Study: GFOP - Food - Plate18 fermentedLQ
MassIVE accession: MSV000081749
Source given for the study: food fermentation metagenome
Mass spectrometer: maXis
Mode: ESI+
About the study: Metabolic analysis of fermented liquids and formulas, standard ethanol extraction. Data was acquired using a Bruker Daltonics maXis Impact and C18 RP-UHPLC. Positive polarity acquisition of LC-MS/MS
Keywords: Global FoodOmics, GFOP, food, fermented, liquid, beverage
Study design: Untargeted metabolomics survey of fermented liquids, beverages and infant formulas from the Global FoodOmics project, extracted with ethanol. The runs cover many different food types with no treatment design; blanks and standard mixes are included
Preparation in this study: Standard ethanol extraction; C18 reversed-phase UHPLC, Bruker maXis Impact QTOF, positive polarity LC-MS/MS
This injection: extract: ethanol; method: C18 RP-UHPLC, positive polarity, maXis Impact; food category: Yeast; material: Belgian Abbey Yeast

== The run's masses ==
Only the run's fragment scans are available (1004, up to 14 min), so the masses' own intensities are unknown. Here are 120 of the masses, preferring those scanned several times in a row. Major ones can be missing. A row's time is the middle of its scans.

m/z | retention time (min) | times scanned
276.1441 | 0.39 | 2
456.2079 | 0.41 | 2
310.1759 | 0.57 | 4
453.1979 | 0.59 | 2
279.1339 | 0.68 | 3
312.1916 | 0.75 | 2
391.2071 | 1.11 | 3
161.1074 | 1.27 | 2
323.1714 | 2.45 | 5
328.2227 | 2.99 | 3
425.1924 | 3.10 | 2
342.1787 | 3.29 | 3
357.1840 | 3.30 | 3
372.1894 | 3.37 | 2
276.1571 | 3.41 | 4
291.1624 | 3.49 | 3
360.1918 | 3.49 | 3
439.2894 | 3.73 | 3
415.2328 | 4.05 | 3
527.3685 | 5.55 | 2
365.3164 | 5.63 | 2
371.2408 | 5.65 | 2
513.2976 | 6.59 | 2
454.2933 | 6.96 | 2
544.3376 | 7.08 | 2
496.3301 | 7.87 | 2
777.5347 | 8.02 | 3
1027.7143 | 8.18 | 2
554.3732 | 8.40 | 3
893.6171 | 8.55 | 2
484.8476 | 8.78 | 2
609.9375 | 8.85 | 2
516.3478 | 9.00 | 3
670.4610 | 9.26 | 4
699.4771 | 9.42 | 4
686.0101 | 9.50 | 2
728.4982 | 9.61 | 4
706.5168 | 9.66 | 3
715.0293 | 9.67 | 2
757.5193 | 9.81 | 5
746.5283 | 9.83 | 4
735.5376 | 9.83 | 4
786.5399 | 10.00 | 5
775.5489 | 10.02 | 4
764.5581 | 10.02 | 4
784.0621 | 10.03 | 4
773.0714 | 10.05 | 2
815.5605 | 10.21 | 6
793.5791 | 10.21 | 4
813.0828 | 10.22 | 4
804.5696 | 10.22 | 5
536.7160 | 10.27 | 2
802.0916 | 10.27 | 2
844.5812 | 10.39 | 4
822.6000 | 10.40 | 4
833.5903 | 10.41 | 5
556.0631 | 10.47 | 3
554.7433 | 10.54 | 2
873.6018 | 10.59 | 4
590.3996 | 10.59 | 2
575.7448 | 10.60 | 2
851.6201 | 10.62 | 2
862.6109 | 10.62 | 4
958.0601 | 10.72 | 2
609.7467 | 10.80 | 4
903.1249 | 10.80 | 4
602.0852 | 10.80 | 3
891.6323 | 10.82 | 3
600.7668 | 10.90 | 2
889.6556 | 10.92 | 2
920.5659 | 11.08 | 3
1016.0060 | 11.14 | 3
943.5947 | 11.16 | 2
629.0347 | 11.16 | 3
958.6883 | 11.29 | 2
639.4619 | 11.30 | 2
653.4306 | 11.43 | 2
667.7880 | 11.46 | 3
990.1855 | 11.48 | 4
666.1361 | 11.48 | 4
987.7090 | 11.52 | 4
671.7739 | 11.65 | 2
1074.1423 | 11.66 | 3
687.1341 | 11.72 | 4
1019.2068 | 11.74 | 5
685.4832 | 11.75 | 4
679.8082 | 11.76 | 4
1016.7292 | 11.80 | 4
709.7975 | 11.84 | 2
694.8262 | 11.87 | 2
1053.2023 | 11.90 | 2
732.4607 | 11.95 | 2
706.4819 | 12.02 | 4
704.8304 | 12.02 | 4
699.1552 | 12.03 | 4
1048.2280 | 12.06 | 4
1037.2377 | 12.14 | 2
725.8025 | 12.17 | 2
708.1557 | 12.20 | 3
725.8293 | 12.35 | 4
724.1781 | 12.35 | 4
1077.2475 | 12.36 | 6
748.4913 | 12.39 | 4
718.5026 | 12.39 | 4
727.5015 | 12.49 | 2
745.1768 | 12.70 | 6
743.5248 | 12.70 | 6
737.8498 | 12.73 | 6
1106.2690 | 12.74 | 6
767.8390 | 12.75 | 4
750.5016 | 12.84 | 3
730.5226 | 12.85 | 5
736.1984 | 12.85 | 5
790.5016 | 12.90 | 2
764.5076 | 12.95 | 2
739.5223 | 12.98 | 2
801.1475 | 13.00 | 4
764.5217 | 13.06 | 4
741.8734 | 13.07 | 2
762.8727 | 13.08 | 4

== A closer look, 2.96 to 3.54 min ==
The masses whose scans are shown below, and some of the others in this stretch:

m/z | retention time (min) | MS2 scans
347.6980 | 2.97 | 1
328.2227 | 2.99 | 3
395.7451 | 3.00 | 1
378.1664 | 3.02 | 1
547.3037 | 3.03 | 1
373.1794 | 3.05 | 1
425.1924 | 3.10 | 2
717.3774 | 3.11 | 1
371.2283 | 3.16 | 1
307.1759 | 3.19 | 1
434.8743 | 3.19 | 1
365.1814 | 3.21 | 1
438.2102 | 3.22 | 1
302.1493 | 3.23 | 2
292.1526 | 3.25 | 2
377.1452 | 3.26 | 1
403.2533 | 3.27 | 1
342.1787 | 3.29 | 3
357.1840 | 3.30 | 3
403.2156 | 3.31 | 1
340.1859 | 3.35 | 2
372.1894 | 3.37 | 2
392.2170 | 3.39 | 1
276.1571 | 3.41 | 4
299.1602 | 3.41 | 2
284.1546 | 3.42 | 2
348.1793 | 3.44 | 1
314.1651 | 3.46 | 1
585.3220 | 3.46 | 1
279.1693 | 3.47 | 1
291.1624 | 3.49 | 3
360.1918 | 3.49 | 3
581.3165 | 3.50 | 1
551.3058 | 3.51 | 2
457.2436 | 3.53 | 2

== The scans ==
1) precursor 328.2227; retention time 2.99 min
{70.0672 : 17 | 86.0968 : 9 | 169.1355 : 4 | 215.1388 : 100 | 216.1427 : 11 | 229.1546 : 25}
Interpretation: C16H30N3O4+; most likely C16H29N3O4 as [M+H]+. No structure assigned. A better scan would help confirm this.
Possible structures for C16H29N3O4 [M+H]+ (probability): Ile-Pro-Val, CCC(C)C(N)C(=O)N1CCCC1C(=O)NC(C(=O)O)C(C)C, p=0.25 | Leu-Pro-Val, CC(C)CC(N)C(=O)N1CCCC1C(=O)NC(C(=O)O)C(C)C, p=0.09 | CCC(C)C(NC(=O)C1CCCN1C(=O)C(N)C(C)C)C(=O)O, p=0.03 | not listed, p=0.63
Fragment ions: 229.1546 = C11H21N2O3+ (loss of C5H9NO) | 215.1388 = C10H19N2O3+ (loss of C6H11NO) | 86.0968 = C5H12N+

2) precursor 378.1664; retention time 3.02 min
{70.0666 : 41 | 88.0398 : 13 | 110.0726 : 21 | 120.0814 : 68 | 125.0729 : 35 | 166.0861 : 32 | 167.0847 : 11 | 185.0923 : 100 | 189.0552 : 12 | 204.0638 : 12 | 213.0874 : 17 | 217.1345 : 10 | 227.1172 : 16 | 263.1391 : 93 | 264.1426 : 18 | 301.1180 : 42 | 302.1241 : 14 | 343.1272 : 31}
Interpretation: [M+H]+ of C18H23N3O6; a weak lead is Asp-Pro-Phe, NC(CC(=O)O)C(=O)N1CCCC1C(=O)NC(Cc1ccccc1)C(=O)O or something close to it. Likely class: Polypeptides.
Fragment ions: 301.1180 = C16H17N2O4+ (loss of C2H7NO2) | 263.1391 = C14H19N2O3+ (loss of C4H5NO3) | 227.1172 = C14H15N2O+ (loss of C4H9NO5) | 217.1345 = C13H17N2O+ (loss of C5H7NO5) | 213.0874 = C9H13N2O4+ (loss of C9H11NO2) | 189.0552 = C11H9O3+ (loss of C7H15N3O3) | 185.0923 = C8H13N2O3+ (loss of C10H11NO3) | 167.0847 = C13H11+ | 166.0861 = C9H12NO2+ | 120.0814 = C8H10N+ | 88.0398 = C3H6NO2+

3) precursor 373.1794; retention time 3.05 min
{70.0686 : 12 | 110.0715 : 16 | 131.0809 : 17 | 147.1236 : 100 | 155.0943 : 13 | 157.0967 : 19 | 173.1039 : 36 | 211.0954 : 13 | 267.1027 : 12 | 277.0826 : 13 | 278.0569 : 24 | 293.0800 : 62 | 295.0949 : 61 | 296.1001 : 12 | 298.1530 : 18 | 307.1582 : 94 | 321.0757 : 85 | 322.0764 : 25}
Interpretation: Fragments with one fitting formula: 147.1236 C5H15N4O+, 131.0809 C5H11N2O2+, 110.0715 C5H8N3+. Often a marker: 110.0715 (histidine immonium); isomers are possible.

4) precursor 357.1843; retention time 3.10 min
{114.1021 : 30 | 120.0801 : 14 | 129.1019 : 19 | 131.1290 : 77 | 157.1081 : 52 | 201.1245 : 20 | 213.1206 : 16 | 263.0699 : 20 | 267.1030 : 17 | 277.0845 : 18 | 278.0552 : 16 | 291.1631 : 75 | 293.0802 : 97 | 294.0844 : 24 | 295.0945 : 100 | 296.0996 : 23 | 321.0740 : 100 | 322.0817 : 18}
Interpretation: Fragments with one fitting formula: 157.1081 C6H13N4O+, 131.1290 C5H15N4+, 120.0801 C8H10N+, 114.1021 C5H12N3+.

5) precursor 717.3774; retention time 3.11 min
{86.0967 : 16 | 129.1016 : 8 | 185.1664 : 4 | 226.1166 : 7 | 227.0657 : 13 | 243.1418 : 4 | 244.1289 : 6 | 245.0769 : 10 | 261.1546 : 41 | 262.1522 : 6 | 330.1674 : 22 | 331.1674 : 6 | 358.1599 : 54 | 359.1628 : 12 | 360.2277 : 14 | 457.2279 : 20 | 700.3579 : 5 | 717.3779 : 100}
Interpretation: C30H53N8O12+; most likely C30H52N8O12 as [M+H]+. No structure assigned.
Fragment ions: 717.3779 = precursor | 360.2277 = C20H30N3O3+ | 245.0769 = C9H13N2O6+ | 244.1289 = C10H18N3O4+ | 227.0657 = C9H11N2O5+ | 129.1016 = C6H13N2O+ | 86.0967 = C5H12N+

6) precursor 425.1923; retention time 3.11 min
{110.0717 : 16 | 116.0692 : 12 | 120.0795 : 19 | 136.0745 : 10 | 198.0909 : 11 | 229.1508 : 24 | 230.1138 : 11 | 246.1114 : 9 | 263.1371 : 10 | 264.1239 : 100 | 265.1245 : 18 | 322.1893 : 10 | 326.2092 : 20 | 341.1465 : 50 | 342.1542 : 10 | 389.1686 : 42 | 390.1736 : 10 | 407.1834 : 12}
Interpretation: Neutral losses: H2O to 407.1834.

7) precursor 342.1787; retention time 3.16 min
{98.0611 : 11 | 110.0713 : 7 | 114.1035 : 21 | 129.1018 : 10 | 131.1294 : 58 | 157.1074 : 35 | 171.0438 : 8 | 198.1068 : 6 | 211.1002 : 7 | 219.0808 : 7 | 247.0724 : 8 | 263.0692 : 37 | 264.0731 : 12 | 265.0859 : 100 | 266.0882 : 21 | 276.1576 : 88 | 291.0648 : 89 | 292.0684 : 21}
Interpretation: Fragments with one fitting formula: 131.1294 C5H15N4+, 110.0713 C5H8N3+.

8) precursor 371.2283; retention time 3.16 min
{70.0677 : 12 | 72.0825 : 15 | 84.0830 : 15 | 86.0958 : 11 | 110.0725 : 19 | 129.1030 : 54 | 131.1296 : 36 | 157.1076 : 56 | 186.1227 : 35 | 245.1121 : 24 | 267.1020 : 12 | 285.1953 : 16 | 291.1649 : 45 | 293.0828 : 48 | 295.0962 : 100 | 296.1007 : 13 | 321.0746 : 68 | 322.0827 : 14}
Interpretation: Fragments with one fitting formula: 131.1296 C5H15N4+, 129.1030 C6H13N2O+, 86.0958 C5H12N+.

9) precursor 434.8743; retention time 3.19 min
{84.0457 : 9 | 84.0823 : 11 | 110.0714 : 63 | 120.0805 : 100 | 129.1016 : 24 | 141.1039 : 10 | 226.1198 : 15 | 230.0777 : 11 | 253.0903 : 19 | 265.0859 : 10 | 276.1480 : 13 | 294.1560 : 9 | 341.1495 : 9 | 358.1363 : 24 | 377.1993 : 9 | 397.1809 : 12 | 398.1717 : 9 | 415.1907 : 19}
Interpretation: Fragments with one fitting formula: 120.0805 C8H10N+, 110.0714 C5H8N3+. Often a marker: 120.0805 (phenylalanine immonium), 110.0714 (histidine immonium); isomers are possible.

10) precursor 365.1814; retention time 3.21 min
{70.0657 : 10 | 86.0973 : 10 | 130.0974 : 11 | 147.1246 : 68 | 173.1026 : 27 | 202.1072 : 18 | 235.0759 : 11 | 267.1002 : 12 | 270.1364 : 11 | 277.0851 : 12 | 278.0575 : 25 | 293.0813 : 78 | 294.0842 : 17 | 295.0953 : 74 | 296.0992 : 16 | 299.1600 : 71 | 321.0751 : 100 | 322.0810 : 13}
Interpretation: Fragments with one fitting formula: 173.1026 C6H13N4O2+, 147.1246 C5H15N4O+, 130.0974 C5H12N3O+, 70.0657 C4H8N+.

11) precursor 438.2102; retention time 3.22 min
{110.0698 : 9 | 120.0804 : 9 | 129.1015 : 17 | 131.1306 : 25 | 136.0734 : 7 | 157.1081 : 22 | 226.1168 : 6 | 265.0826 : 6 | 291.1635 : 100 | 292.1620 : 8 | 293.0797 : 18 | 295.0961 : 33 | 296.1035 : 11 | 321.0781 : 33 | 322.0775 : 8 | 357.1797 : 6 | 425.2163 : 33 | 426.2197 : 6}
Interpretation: Fragments with one fitting formula: 157.1081 C6H13N4O+, 120.0804 C8H10N+.

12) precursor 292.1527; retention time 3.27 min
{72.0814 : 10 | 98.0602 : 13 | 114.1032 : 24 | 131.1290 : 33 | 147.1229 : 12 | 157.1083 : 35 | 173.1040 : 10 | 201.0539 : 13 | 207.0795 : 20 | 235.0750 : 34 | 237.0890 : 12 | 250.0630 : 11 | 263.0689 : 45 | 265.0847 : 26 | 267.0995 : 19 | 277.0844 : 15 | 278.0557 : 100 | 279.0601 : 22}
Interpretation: Fragments with one fitting formula: 157.1083 C6H13N4O+, 131.1290 C5H15N4+, 98.0602 C5H8NO+, 72.0814 C4H10N+.

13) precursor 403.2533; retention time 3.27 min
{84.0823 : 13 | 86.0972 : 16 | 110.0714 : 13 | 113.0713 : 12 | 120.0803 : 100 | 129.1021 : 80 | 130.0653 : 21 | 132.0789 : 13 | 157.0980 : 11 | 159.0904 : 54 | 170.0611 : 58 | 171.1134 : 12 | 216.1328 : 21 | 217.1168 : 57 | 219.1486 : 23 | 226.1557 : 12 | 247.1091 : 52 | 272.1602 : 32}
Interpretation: Fragments with one fitting formula: 130.0653 C9H8N+, 120.0803 C8H10N+, 113.0713 C5H9N2O+, 110.0714 C5H8N3+, 86.0972 C5H12N+. Often a marker: 130.0653 (indole methylene), 120.0803 (phenylalanine immonium), 86.0972 (leucine or isoleucine immonium); isomers are possible.

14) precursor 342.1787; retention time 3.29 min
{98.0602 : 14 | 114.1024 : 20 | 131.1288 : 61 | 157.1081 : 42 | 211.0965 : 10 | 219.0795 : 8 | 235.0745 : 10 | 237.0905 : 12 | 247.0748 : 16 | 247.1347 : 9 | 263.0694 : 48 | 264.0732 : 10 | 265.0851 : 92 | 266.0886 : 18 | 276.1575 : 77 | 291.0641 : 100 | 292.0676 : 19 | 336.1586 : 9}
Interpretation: Fragments with one fitting formula: 157.1081 C6H13N4O+, 131.1288 C5H15N4+, 114.1024 C5H12N3+, 98.0602 C5H8NO+.

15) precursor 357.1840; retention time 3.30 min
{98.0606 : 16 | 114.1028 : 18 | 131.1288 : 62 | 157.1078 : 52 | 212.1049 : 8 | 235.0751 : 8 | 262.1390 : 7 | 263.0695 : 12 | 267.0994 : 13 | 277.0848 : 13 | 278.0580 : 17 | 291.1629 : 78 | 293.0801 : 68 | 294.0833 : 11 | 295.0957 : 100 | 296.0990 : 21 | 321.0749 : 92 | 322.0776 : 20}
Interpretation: Fragments with one fitting formula: 157.1078 C6H13N4O+, 131.1288 C5H15N4+, 114.1028 C5H12N3+, 98.0606 C5H8NO+.

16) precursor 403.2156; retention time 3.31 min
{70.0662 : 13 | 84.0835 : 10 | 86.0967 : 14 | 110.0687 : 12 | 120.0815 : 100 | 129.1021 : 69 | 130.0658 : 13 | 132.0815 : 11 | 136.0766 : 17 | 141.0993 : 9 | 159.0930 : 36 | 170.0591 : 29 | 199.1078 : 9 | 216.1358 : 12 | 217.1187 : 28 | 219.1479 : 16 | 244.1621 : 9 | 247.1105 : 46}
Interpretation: Fragments with one fitting formula: 136.0766 C8H10NO+, 132.0815 C9H10N+, 130.0658 C9H8N+, 120.0815 C8H10N+, 86.0967 C5H12N+. Often a marker: 136.0766 (tyrosine immonium), 120.0815 (phenylalanine immonium); isomers are possible.

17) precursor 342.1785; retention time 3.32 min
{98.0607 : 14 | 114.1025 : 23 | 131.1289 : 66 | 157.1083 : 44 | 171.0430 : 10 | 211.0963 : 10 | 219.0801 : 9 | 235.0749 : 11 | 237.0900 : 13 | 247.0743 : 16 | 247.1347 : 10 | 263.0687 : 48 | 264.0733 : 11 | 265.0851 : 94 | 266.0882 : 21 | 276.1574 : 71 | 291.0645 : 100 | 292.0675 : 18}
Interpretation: Fragments with one fitting formula: 157.1083 C6H13N4O+, 131.1289 C5H15N4+, 114.1025 C5H12N3+, 98.0607 C5H8NO+.

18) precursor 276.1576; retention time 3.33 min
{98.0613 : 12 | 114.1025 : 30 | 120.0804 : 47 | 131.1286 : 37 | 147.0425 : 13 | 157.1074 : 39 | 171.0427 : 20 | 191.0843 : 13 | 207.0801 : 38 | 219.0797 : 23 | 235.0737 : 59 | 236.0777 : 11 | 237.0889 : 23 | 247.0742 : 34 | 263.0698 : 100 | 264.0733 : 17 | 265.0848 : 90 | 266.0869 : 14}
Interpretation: Fragments with one fitting formula: 131.1286 C5H15N4+, 120.0804 C8H10N+, 114.1025 C5H12N3+. Often a marker: 120.0804 (phenylalanine immonium); isomers are possible.

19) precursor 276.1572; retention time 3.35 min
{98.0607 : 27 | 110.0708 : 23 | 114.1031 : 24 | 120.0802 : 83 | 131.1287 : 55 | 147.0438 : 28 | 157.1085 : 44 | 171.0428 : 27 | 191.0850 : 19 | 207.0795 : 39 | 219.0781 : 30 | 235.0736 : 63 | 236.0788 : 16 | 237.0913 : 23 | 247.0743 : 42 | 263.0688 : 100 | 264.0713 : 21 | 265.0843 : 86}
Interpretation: Fragments with one fitting formula: 157.1085 C6H13N4O+, 131.1287 C5H15N4+, 120.0802 C8H10N+, 110.0708 C5H8N3+, 98.0607 C5H8NO+. Often a marker: 120.0802 (phenylalanine immonium), 110.0708 (histidine immonium); isomers are possible.

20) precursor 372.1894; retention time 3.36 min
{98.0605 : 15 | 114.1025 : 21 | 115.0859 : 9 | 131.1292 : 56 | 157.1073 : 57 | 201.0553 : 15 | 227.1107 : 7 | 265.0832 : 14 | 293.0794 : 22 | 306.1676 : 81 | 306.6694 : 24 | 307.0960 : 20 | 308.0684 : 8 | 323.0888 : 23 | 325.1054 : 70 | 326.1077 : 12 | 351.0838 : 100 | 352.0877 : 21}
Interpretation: Fragments with one fitting formula: 131.1292 C5H15N4+, 115.0859 C5H11N2O+, 114.1025 C5H12N3+, 98.0605 C5H8NO+.

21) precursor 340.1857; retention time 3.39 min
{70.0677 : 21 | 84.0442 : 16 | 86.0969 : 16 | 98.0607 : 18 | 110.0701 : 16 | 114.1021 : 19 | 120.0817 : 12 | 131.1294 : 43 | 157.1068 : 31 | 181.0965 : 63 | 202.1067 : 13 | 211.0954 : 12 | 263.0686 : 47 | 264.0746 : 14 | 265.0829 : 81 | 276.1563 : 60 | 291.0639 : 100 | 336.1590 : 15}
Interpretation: Ion formula probably C16H26N3O5+. This spectrum alone may not be enough to confirm it.

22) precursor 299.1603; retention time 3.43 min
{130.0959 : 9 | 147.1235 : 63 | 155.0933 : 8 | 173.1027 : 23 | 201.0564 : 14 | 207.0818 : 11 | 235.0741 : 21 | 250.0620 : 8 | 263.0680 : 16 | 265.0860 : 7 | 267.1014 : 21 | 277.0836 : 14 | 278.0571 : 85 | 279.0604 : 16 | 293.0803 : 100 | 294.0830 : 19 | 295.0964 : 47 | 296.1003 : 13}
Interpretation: Fragments with one fitting formula: 147.1235 C5H15N4O+.

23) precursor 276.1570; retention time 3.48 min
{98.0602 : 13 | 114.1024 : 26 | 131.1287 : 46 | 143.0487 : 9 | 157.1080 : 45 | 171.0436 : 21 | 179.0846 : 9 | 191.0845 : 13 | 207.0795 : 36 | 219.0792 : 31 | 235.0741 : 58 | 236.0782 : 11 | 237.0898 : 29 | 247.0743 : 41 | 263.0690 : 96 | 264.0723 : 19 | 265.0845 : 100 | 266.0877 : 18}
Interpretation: Fragments with one fitting formula: 157.1080 C6H13N4O+, 131.1287 C5H15N4+, 114.1024 C5H12N3+, 98.0602 C5H8NO+.

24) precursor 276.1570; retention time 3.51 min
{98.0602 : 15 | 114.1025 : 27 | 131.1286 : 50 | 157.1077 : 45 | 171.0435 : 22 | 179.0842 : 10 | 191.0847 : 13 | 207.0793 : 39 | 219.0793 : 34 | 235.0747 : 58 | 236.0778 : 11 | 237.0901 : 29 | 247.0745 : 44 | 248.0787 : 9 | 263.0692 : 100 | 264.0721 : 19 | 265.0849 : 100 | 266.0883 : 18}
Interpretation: Fragments with one fitting formula: 157.1077 C6H13N4O+, 131.1286 C5H15N4+, 114.1025 C5H12N3+, 98.0602 C5H8NO+.

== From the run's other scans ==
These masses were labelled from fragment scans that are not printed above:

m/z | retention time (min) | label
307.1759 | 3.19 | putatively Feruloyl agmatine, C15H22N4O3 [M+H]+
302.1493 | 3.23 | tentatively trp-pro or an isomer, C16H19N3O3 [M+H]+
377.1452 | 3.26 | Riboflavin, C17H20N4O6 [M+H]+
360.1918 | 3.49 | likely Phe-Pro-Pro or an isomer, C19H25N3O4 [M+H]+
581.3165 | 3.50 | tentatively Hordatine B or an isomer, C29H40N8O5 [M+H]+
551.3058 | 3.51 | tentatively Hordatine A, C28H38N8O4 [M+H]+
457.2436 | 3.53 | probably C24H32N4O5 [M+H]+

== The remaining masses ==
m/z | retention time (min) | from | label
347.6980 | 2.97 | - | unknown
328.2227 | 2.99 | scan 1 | probably C16H29N3O4 [M+H]+
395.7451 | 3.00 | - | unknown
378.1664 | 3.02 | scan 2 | tentatively Asp-Pro-Phe or an isomer, C18H23N3O6 [M+H]+
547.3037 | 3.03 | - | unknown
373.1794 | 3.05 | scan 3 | unknown
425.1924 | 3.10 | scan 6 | unknown
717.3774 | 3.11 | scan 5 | probably C30H52N8O12 [M+H]+
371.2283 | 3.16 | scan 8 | unknown
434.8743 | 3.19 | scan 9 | unknown
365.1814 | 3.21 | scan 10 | unknown
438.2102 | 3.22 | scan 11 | unknown
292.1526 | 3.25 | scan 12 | unknown
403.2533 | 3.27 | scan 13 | unknown
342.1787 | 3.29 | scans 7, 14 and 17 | unknown
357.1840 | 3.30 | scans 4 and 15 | unknown
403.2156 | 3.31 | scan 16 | unknown
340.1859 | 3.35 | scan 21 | tentatively C16H26N3O5+
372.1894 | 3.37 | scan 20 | unknown
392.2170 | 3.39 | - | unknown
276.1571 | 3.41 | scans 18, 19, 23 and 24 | unknown
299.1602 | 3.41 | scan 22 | unknown
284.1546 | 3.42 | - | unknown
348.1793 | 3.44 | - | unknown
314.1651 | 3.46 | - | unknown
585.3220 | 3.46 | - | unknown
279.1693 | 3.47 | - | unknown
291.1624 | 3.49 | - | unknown